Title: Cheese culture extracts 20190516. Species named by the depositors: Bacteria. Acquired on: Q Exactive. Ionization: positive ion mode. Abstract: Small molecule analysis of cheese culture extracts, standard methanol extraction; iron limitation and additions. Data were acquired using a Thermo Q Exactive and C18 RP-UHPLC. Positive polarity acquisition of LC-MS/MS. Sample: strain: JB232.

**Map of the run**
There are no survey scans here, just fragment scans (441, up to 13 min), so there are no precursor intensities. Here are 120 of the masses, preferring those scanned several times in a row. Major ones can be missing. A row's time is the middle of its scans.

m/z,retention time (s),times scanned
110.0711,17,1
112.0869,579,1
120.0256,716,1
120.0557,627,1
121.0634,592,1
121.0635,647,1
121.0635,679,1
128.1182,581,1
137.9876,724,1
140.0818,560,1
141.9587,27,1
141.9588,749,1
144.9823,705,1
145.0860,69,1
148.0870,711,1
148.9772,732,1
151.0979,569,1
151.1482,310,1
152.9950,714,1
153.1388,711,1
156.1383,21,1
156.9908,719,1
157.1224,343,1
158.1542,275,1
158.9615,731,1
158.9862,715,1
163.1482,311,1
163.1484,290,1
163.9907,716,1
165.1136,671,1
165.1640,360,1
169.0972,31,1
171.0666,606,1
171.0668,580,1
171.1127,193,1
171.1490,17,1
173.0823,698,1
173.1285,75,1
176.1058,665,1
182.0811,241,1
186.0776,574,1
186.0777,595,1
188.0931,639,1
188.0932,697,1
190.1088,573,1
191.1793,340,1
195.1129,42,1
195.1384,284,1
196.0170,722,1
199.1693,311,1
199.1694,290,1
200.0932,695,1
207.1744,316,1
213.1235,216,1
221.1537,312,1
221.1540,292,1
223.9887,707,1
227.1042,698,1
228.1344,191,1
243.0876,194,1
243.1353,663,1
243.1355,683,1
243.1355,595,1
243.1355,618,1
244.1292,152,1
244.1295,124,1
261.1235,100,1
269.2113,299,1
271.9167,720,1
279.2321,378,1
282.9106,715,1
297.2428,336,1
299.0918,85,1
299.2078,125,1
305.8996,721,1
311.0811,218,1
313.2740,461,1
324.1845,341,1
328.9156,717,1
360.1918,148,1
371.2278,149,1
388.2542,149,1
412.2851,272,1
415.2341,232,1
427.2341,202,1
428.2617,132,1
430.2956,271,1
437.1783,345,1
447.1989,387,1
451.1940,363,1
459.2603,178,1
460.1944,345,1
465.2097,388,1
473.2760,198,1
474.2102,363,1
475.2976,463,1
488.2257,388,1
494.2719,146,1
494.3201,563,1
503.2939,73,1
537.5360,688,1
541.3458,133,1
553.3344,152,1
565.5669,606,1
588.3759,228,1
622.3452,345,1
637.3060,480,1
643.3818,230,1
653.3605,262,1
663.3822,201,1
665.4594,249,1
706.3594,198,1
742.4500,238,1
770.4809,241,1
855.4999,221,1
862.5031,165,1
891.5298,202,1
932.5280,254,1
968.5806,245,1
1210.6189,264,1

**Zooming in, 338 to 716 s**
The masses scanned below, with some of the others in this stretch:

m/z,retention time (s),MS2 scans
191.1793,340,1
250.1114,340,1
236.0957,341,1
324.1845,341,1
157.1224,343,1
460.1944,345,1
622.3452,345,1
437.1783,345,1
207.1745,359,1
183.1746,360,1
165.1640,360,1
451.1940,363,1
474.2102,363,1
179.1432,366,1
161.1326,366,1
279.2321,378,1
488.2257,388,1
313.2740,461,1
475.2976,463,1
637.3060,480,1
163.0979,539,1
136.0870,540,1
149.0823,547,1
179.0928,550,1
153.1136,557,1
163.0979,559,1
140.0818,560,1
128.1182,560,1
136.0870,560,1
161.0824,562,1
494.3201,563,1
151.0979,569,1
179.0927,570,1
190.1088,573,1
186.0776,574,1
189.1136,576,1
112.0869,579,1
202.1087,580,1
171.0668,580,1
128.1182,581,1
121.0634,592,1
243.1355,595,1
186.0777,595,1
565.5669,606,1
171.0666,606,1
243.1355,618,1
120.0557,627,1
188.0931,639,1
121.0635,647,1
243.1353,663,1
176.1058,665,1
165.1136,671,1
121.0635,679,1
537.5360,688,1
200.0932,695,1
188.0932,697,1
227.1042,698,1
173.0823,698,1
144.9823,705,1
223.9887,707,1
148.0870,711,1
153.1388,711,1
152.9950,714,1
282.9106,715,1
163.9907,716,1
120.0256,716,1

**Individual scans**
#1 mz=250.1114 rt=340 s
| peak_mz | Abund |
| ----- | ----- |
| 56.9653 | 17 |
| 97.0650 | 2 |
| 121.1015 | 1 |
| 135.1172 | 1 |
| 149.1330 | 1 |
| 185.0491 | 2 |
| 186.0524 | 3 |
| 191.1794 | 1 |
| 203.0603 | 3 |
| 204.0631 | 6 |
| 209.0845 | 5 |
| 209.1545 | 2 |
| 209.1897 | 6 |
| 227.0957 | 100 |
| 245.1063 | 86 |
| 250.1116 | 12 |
Likely calcium adduct ion: CaC12H20NO2+. Estimated probability 0.66.

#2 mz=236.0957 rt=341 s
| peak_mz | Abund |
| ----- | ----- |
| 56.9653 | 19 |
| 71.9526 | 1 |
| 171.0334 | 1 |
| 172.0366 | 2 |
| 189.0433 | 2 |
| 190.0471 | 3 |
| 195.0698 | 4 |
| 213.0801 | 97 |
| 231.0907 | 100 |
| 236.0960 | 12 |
Likely calcium adduct ion: CaC11H18NO2+. Estimated probability 0.65.

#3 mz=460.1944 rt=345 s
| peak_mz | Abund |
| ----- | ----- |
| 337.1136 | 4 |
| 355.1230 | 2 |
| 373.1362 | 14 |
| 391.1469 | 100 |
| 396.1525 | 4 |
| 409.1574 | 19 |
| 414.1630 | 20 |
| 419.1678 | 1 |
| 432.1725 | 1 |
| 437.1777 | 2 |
Ranked ion formulas (unconfirmed): C17H35NO11P+, score 0.10.

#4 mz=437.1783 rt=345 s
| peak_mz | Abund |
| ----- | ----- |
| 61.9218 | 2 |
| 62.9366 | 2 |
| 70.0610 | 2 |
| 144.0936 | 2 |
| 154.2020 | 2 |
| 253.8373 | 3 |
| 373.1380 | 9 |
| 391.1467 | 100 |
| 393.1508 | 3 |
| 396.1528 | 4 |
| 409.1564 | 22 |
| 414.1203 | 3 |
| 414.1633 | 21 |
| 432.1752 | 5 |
Best ion formula, uncertain: C20H30NaO9+. This ion alone may not settle the call. Some main peaks are unassigned, so the spectrum may be mixed.

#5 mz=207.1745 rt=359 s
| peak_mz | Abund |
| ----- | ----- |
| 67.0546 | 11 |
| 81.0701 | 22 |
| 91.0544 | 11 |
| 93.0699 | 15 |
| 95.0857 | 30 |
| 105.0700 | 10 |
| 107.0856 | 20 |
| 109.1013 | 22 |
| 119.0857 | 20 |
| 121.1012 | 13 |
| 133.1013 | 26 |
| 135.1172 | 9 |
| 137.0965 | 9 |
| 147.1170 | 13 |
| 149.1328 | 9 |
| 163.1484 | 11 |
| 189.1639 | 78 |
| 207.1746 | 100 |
Composition C14H23O+; not identified further. Estimated probability 1.00.
Peak assignments:
207.1746 C14H23O+ (precursor)
189.1639 C14H21+ (H2O lost)
163.1484 C12H19+ (C2H4O lost)
149.1328 C11H17+ (C3H6O lost)
147.1170 C11H15+ (C3H8O lost)
137.0965 C9H13O+ (C5H10 lost)
135.1172 C10H15+ (C4H8O lost)
133.1013 C10H13+ (C4H10O lost)
121.1012 C9H13+ (C5H10O lost)
119.0857 C9H11+ (C5H12O lost)
109.1013 C8H13+ (C6H10O lost)
107.0856 C8H11+ (C6H12O lost)
105.0700 C8H9+ (C6H14O lost)
95.0857 C7H11+ (C7H12O lost)
93.0699 C7H9+ (C7H14O lost)
91.0544 C7H7+ (C7H16O lost)
81.0701 C6H9+ (C8H14O lost)
67.0546 C5H7+ (C9H16O lost)

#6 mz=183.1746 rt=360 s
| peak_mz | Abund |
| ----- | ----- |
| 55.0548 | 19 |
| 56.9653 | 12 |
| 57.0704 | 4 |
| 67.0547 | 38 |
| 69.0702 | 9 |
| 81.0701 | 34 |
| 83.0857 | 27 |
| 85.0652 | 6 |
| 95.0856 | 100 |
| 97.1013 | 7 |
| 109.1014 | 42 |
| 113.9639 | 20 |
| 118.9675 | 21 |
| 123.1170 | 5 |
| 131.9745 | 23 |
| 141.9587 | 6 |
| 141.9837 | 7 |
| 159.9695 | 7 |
C12H23O+; most likely C12H22O as [M+H]+. No structure assigned. Estimated probability 0.71.
Peak assignments:
123.1170 C9H15+ (C3H8O lost)
109.1014 C8H13+ (C4H10O lost)
97.1013 C7H13+ (C5H10O lost)
95.0856 C7H11+ (C5H12O lost)
85.0652 C5H9O+ (C7H14 lost)
83.0857 C6H11+ (C6H12O lost)
81.0701 C6H9+ (C6H14O lost)
69.0702 C5H9+ (C7H14O lost)
67.0547 C5H7+ (C7H16O lost)
57.0704 C4H9+ (C8H14O lost)
55.0548 C4H7+ (C8H16O lost)

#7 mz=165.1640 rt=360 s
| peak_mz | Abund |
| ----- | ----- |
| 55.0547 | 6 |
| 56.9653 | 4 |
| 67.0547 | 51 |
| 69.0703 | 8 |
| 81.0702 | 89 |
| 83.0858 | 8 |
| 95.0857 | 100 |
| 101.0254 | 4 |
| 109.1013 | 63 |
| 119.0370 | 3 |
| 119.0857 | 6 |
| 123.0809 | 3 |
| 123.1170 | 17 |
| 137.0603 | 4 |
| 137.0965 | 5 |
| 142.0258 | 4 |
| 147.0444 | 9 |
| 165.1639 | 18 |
Appears at about the same time as scan 6, and the two masses fit one molecule, C12H22O, as [M+H]+ there and [M+H-H2O]+ here. So this ion is probably C12H21+.
Peak assignments:
165.1639 C12H21+ (precursor)
123.1170 C9H15+ (C3H6 lost)
109.1013 C8H13+ (C4H8 lost)
95.0857 C7H11+ (C5H10 lost)
83.0858 C6H11+ (C6H10 lost)
81.0702 C6H9+ (C6H12 lost)
69.0703 C5H9+ (C7H12 lost)
67.0547 C5H7+ (C7H14 lost)
55.0547 C4H7+ (C8H14 lost)

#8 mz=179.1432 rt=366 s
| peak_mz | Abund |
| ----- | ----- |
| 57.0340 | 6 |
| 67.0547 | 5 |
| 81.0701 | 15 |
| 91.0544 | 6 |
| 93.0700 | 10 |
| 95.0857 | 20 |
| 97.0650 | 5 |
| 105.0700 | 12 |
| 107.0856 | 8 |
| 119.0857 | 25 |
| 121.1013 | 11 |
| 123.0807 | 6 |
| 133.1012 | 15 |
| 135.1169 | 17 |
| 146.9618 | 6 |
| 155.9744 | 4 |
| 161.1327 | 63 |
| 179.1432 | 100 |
Composition C12H19O+; not identified further. Estimated probability 1.00.
Candidates for C12H18O [M+H]+, with the chance of each:
11% 2-(cyclohexen-1-yl)cyclohexan-1-one, O=C1CCCCC1C1=CCCCC1
89% something else
Peak assignments:
179.1432 C12H19O+ (precursor)
161.1327 C12H17+ (H2O lost)
135.1169 C10H15+ (C2H4O lost)
133.1012 C10H13+ (C2H6O lost)
123.0807 C8H11O+ (C4H8 lost)
121.1013 C9H13+ (C3H6O lost)
119.0857 C9H11+ (C3H8O lost)
107.0856 C8H11+ (C4H8O lost)
105.0700 C8H9+ (C4H10O lost)
97.0650 C6H9O+ (C6H10 lost)
95.0857 C7H11+ (C5H8O lost)
93.0700 C7H9+ (C5H10O lost)
91.0544 C7H7+ (C5H12O lost)
81.0701 C6H9+ (C6H10O lost)
67.0547 C5H7+ (C7H12O lost)
57.0340 C3H5O+ (C9H14 lost)

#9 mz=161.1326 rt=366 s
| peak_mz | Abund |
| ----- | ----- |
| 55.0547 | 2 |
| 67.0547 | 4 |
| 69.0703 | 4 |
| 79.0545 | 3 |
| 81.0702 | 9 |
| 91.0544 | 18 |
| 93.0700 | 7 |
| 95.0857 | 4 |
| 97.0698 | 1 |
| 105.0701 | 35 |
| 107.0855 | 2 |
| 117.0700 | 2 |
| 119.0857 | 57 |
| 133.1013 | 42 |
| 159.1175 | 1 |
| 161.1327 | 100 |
Composition C12H17+; not identified further. Estimated probability 0.99.
Peak assignments:
161.1327 C12H17+ (precursor)
133.1013 C10H13+ (C2H4 lost)
119.0857 C9H11+ (C3H6 lost)
105.0701 C8H9+ (C4H8 lost)
95.0857 C7H11+ (C5H6 lost)
93.0700 C7H9+ (C5H8 lost)
91.0544 C7H7+ (C5H10 lost)
81.0702 C6H9+ (C6H8 lost)
79.0545 C6H7+ (C6H10 lost)
69.0703 C5H9+ (C7H8 lost)
67.0547 C5H7+ (C7H10 lost)

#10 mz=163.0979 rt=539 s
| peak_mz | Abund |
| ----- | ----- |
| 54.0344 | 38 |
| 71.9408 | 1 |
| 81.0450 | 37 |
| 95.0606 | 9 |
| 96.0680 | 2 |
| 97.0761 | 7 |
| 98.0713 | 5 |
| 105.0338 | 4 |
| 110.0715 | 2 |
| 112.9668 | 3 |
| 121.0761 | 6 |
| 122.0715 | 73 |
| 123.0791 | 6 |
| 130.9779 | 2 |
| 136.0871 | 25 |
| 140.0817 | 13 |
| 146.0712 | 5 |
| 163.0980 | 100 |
Composition C8H11N4+; not identified further. Estimated probability 1.00.
Peak assignments:
163.0980 C8H11N4+ (precursor)
146.0712 C8H8N3+ (NH3 lost)
136.0871 C7H10N3+ (HCN lost)
122.0715 C6H8N3+ (C2H3N lost)
121.0761 C7H9N2+ (CH2N2 lost)
98.0713 C4H8N3+ (C4H3N lost)
97.0761 C5H9N2+ (C3H2N2 lost)
95.0606 C5H7N2+ (C3H4N2 lost)
81.0450 C4H5N2+ (C4H6N2 lost)
54.0344 C3H4N+ (C5H7N3 lost)

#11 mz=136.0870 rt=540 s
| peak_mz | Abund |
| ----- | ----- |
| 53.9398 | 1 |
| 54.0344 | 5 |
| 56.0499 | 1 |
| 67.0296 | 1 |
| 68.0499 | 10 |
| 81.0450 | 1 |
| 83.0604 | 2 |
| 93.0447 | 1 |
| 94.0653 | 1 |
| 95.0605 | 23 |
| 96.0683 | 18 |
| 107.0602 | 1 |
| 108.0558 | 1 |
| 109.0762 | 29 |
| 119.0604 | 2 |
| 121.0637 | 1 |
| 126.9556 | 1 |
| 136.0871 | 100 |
Composition C7H10N3+; not identified further. Estimated probability 1.00.
Peak assignments:
136.0871 C7H10N3+ (precursor)
119.0604 C7H7N2+ (NH3 lost)
109.0762 C6H9N2+ (HCN lost)
108.0558 C5H6N3+ (C2H4 lost)
95.0605 C5H7N2+ (C2H3N lost)
94.0653 C6H8N+ (CH2N2 lost)
93.0447 C5H5N2+ (C2H5N lost)
83.0604 C4H7N2+ (C3H3N lost)
68.0499 C4H6N+ (C3H4N2 lost)
67.0296 C3H3N2+ (C4H7N lost)
54.0344 C3H4N+ (C4H6N2 lost)

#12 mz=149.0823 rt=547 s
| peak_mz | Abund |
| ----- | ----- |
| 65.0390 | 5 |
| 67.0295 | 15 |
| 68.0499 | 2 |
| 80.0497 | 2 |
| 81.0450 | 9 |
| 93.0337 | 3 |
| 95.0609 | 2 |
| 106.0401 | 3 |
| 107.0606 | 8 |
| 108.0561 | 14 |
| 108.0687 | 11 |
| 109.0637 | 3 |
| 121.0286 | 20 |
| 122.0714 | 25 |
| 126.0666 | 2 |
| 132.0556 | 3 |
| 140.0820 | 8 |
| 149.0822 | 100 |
Composition C7H9N4+; not identified further. Estimated probability 1.00.
Peak assignments:
149.0822 C7H9N4+ (precursor)
132.0556 C7H6N3+ (NH3 lost)
122.0714 C6H8N3+ (HCN lost)
109.0637 C5H7N3+•
108.0687 C6H8N2+•
108.0561 C5H6N3+ (C2H3N lost)
107.0606 C6H7N2+ (CH2N2 lost)
106.0401 C5H4N3+ (C2H5N lost)
95.0609 C5H7N2+ (C2H2N2 lost)
81.0450 C4H5N2+ (C3H4N2 lost)
80.0497 C5H6N+ (C2H3N3 lost)
68.0499 C4H6N+ (C3H3N3 lost)
67.0295 C3H3N2+ (C4H6N2 lost)
65.0390 C5H5+ (C2H4N4 lost)

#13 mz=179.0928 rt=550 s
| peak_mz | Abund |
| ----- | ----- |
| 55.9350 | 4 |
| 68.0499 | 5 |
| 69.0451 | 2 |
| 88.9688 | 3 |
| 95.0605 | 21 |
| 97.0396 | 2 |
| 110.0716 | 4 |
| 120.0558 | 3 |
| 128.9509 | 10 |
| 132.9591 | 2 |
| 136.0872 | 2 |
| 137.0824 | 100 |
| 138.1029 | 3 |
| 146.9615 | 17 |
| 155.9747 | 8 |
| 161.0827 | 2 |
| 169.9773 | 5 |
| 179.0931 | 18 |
Composition C8H11N4O+; not identified further. Estimated probability 0.99.
Peak assignments:
179.0931 C8H11N4O+ (precursor)
137.0824 C6H9N4+ (C2H2O lost)
95.0605 C5H7N2+ (C3H4N2O lost)
68.0499 C4H6N+ (C4H5N3O lost)

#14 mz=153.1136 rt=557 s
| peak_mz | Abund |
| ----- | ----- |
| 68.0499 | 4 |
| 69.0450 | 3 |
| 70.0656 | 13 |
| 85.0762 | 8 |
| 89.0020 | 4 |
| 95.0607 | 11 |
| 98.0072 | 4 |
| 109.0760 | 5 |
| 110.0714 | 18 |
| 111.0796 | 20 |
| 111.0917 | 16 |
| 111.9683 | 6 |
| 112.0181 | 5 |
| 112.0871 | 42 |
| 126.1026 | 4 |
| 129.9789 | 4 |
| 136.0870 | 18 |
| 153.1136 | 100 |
Composition C7H13N4+; not identified further. Estimated probability 0.99.
Peak assignments:
153.1136 C7H13N4+ (precursor)
136.0870 C7H10N3+ (NH3 lost)
126.1026 C6H12N3+ (HCN lost)
112.0871 C5H10N3+ (C2H3N lost)
111.0917 C6H11N2+ (CH2N2 lost)
110.0714 C5H8N3+ (C2H5N lost)
109.0760 C6H9N2+ (CH4N2 lost)
95.0607 C5H7N2+ (C2H6N2 lost)
85.0762 C4H9N2+ (C3H4N2 lost)
70.0656 C4H8N+ (C3H5N3 lost)
69.0450 C3H5N2+ (C4H8N2 lost)
68.0499 C4H6N+ (C3H7N3 lost)

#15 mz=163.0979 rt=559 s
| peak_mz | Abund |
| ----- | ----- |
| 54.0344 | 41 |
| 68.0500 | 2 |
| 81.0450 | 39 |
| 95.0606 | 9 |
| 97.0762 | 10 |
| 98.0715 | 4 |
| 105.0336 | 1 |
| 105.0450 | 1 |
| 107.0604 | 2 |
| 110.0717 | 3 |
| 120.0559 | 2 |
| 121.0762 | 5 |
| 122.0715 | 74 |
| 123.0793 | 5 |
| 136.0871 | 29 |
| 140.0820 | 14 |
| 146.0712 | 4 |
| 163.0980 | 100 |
Composition C8H11N4+; not identified further. Estimated probability 1.00.
Peak assignments:
163.0980 C8H11N4+ (precursor)
146.0712 C8H8N3+ (NH3 lost)
136.0871 C7H10N3+ (HCN lost)
122.0715 C6H8N3+ (C2H3N lost)
121.0762 C7H9N2+ (CH2N2 lost)
110.0717 C5H8N3+ (C3H3N lost)
98.0715 C4H8N3+ (C4H3N lost)
97.0762 C5H9N2+ (C3H2N2 lost)
95.0606 C5H7N2+ (C3H4N2 lost)
81.0450 C4H5N2+ (C4H6N2 lost)
54.0344 C3H4N+ (C5H7N3 lost)

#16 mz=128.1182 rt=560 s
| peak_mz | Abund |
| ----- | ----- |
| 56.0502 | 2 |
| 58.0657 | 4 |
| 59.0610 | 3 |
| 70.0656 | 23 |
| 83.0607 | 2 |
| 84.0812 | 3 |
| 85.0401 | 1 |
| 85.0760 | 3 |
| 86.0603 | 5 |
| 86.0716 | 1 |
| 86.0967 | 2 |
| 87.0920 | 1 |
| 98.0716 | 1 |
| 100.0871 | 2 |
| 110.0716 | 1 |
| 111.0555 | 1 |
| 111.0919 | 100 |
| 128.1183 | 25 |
Composition C6H14N3+; not identified further. Estimated probability 1.00.
Candidates for C6H13N3 [M+H]+, with the chance of each:
12% (2-methyl-1,4,5,6-tetrahydropyrimidin-6-yl)methanamine, CC1=NCCC(CN)N1
6% 3-(3-aminopropylamino)propanenitrile, N#CCCNCCCN
82% something else
Peak assignments:
128.1183 C6H14N3+ (precursor)
111.0919 C6H11N2+ (NH3 lost)
70.0656 C4H8N+ (C2H6N2 lost)
58.0657 C3H8N+ (C3H6N2 lost)

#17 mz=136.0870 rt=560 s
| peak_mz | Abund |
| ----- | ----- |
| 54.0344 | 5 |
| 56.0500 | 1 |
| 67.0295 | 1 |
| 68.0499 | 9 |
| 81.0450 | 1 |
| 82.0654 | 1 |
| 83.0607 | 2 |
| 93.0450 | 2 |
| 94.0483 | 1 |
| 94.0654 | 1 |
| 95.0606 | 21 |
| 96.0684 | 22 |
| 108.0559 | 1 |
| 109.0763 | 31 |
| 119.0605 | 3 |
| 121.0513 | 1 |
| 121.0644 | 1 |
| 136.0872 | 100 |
Composition C7H10N3+; not identified further. Estimated probability 1.00.
Peak assignments:
136.0872 C7H10N3+ (precursor)
119.0605 C7H7N2+ (NH3 lost)
109.0763 C6H9N2+ (HCN lost)
95.0606 C5H7N2+ (C2H3N lost)
93.0450 C5H5N2+ (C2H5N lost)
83.0607 C4H7N2+ (C3H3N lost)
68.0499 C4H6N+ (C3H4N2 lost)
54.0344 C3H4N+ (C4H6N2 lost)

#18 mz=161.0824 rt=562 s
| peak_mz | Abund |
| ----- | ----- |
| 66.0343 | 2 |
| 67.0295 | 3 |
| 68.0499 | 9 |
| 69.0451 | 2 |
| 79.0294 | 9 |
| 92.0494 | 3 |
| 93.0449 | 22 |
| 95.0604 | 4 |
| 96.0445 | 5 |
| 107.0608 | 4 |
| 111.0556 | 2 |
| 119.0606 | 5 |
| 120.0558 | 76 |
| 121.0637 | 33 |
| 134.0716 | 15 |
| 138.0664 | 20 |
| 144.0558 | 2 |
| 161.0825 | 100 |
Composition C8H9N4+; not identified further. Estimated probability 1.00.
Peak assignments:
161.0825 C8H9N4+ (precursor)
134.0716 C7H8N3+ (HCN lost)
121.0637 C6H7N3+•
120.0558 C6H6N3+ (C2H3N lost)
119.0606 C7H7N2+ (CH2N2 lost)
107.0608 C6H7N2+ (C2H2N2 lost)
95.0604 C5H7N2+ (C3H2N2 lost)
93.0449 C5H5N2+ (C3H4N2 lost)
79.0294 C4H3N2+ (C4H6N2 lost)
68.0499 C4H6N+ (C4H3N3 lost)

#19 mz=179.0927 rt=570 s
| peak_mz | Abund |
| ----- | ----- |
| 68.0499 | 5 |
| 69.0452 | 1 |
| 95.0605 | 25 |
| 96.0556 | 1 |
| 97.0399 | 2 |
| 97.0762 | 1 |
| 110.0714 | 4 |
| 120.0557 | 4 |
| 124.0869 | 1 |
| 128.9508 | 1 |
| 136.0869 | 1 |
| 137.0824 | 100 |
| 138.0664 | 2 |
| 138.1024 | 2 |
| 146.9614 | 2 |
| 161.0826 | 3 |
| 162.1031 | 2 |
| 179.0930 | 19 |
Composition C8H11N4O+; not identified further. Estimated probability 1.00.
Peak assignments:
179.0930 C8H11N4O+ (precursor)
137.0824 C6H9N4+ (C2H2O lost)
120.0557 C6H6N3+ (C2H5NO lost)
95.0605 C5H7N2+ (C3H4N2O lost)
68.0499 C4H6N+ (C4H5N3O lost)

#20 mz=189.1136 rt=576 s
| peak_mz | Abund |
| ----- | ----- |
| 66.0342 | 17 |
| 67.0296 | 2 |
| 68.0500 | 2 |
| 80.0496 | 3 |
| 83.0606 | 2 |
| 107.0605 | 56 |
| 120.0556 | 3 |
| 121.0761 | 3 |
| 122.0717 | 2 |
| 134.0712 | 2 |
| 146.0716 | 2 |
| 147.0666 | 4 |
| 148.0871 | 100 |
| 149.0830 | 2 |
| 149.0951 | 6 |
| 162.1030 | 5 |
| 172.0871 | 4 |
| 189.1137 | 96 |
Composition C10H13N4+; not identified further. Estimated probability 0.99.
Peak assignments:
189.1137 C10H13N4+ (precursor)
162.1030 C9H12N3+ (HCN lost)
148.0871 C8H10N3+ (C2H3N lost)
147.0666 C7H7N4+ (C3H6 lost)
107.0605 C6H7N2+ (C4H6N2 lost)
66.0342 C4H4N+ (C6H9N3 lost)

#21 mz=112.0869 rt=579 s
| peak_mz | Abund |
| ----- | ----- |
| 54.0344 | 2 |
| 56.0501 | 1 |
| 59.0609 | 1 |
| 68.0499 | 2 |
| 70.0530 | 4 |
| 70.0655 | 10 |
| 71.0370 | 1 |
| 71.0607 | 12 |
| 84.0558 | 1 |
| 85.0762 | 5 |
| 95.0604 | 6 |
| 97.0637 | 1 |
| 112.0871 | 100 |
Composition C5H10N3+; not identified further. Estimated probability 1.00.
Peak assignments:
112.0871 C5H10N3+ (precursor)
95.0604 C5H7N2+ (NH3 lost)
85.0762 C4H9N2+ (HCN lost)
84.0558 C3H6N3+ (C2H4 lost)
71.0607 C3H7N2+ (C2H3N lost)
70.0655 C4H8N+ (CH2N2 lost)
68.0499 C4H6N+ (CH4N2 lost)
59.0609 C2H7N2+ (C3H3N lost)
56.0501 C3H6N+ (C2H4N2 lost)
54.0344 C3H4N+ (C2H6N2 lost)

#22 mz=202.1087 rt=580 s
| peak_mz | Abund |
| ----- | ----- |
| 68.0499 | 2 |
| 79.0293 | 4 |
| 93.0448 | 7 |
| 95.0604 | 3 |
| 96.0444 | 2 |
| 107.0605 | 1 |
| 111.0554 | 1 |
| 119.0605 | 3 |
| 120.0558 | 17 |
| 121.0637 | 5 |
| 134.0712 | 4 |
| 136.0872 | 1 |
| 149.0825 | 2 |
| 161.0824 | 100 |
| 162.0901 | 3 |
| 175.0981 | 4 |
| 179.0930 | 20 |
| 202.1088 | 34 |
Composition C10H12N5+; not identified further. Estimated probability 1.00.
Peak assignments:
202.1088 C10H12N5+ (precursor)
175.0981 C9H11N4+ (HCN lost)
161.0824 C8H9N4+ (C2H3N lost)
134.0712 C7H8N3+ (C3H4N2 lost)
120.0558 C6H6N3+ (C4H6N2 lost)
93.0448 C5H5N2+ (C5H7N3 lost)

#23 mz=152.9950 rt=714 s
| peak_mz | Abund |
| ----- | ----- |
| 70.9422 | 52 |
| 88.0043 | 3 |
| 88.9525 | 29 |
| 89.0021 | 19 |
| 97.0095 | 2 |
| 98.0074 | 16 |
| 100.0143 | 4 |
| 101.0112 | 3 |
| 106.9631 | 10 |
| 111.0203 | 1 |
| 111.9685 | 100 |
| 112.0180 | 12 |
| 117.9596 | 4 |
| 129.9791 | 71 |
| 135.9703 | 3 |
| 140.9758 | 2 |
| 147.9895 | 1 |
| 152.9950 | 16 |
Likely inorganic or metal-containing ion. Estimated probability 0.80.

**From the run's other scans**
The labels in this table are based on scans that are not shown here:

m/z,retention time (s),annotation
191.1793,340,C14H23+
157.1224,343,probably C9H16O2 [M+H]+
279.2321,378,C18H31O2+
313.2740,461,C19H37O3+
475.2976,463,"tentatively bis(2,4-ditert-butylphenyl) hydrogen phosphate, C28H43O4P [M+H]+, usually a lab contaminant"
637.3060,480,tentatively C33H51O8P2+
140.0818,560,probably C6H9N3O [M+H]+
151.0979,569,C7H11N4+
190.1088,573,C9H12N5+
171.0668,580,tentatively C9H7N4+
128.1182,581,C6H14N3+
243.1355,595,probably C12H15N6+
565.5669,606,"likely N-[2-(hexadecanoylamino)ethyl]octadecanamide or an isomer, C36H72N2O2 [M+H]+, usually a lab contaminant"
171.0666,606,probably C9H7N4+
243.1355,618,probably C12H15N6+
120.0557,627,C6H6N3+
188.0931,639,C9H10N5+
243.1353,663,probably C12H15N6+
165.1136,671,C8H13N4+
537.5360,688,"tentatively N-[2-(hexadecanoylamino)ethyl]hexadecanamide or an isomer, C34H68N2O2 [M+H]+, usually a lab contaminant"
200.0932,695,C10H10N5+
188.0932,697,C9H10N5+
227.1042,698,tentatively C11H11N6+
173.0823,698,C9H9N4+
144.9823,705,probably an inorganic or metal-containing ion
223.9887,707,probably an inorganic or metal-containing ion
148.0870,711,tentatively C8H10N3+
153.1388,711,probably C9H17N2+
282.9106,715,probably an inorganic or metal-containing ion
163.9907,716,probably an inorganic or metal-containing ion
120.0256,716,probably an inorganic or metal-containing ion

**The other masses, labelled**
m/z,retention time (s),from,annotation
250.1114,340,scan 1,probably a calcium adduct ion
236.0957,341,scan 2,probably a calcium adduct ion
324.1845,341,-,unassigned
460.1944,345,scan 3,unassigned
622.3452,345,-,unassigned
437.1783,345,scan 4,tentatively C20H30NaO9+ (the spectrum may be mixed)
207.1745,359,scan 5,C14H23O+
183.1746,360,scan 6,probably C12H22O [M+H]+
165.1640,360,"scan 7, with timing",probably [M+H-H2O]+ of the molecule that gives 183.1746 (C12H22O)
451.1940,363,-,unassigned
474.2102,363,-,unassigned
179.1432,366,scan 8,C12H19O+
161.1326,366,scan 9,C12H17+
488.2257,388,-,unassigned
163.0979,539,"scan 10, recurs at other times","C8H11N4+ (perhaps background, or a peak's tail)"
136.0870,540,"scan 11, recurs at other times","C7H10N3+ (perhaps background, or a peak's tail)"
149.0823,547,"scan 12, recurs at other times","C7H9N4+ (perhaps background, or a peak's tail)"
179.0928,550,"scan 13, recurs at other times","C8H11N4O+ (perhaps background, or a peak's tail)"
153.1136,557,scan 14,C7H13N4+
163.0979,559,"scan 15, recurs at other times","C8H11N4+ (perhaps background, or a peak's tail)"
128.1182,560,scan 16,C6H14N3+
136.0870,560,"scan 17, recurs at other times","C7H10N3+ (perhaps background, or a peak's tail)"
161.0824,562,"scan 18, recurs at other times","C8H9N4+ (perhaps background, or a peak's tail)"
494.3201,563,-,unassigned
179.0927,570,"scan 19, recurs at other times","C8H11N4O+ (perhaps background, or a peak's tail)"
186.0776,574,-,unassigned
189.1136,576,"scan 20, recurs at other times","C10H13N4+ (perhaps background, or a peak's tail)"
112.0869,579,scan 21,C5H10N3+
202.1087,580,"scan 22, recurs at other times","C10H12N5+ (perhaps background, or a peak's tail)"
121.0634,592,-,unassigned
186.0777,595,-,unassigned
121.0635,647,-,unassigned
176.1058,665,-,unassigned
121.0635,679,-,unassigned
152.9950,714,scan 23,probably an inorganic or metal-containing ion

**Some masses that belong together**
- At 360 s, 2 masses probably come from one molecule, C12H22O: 183.1746 [M+H]+ and 165.1640 [M+H-H2O]+.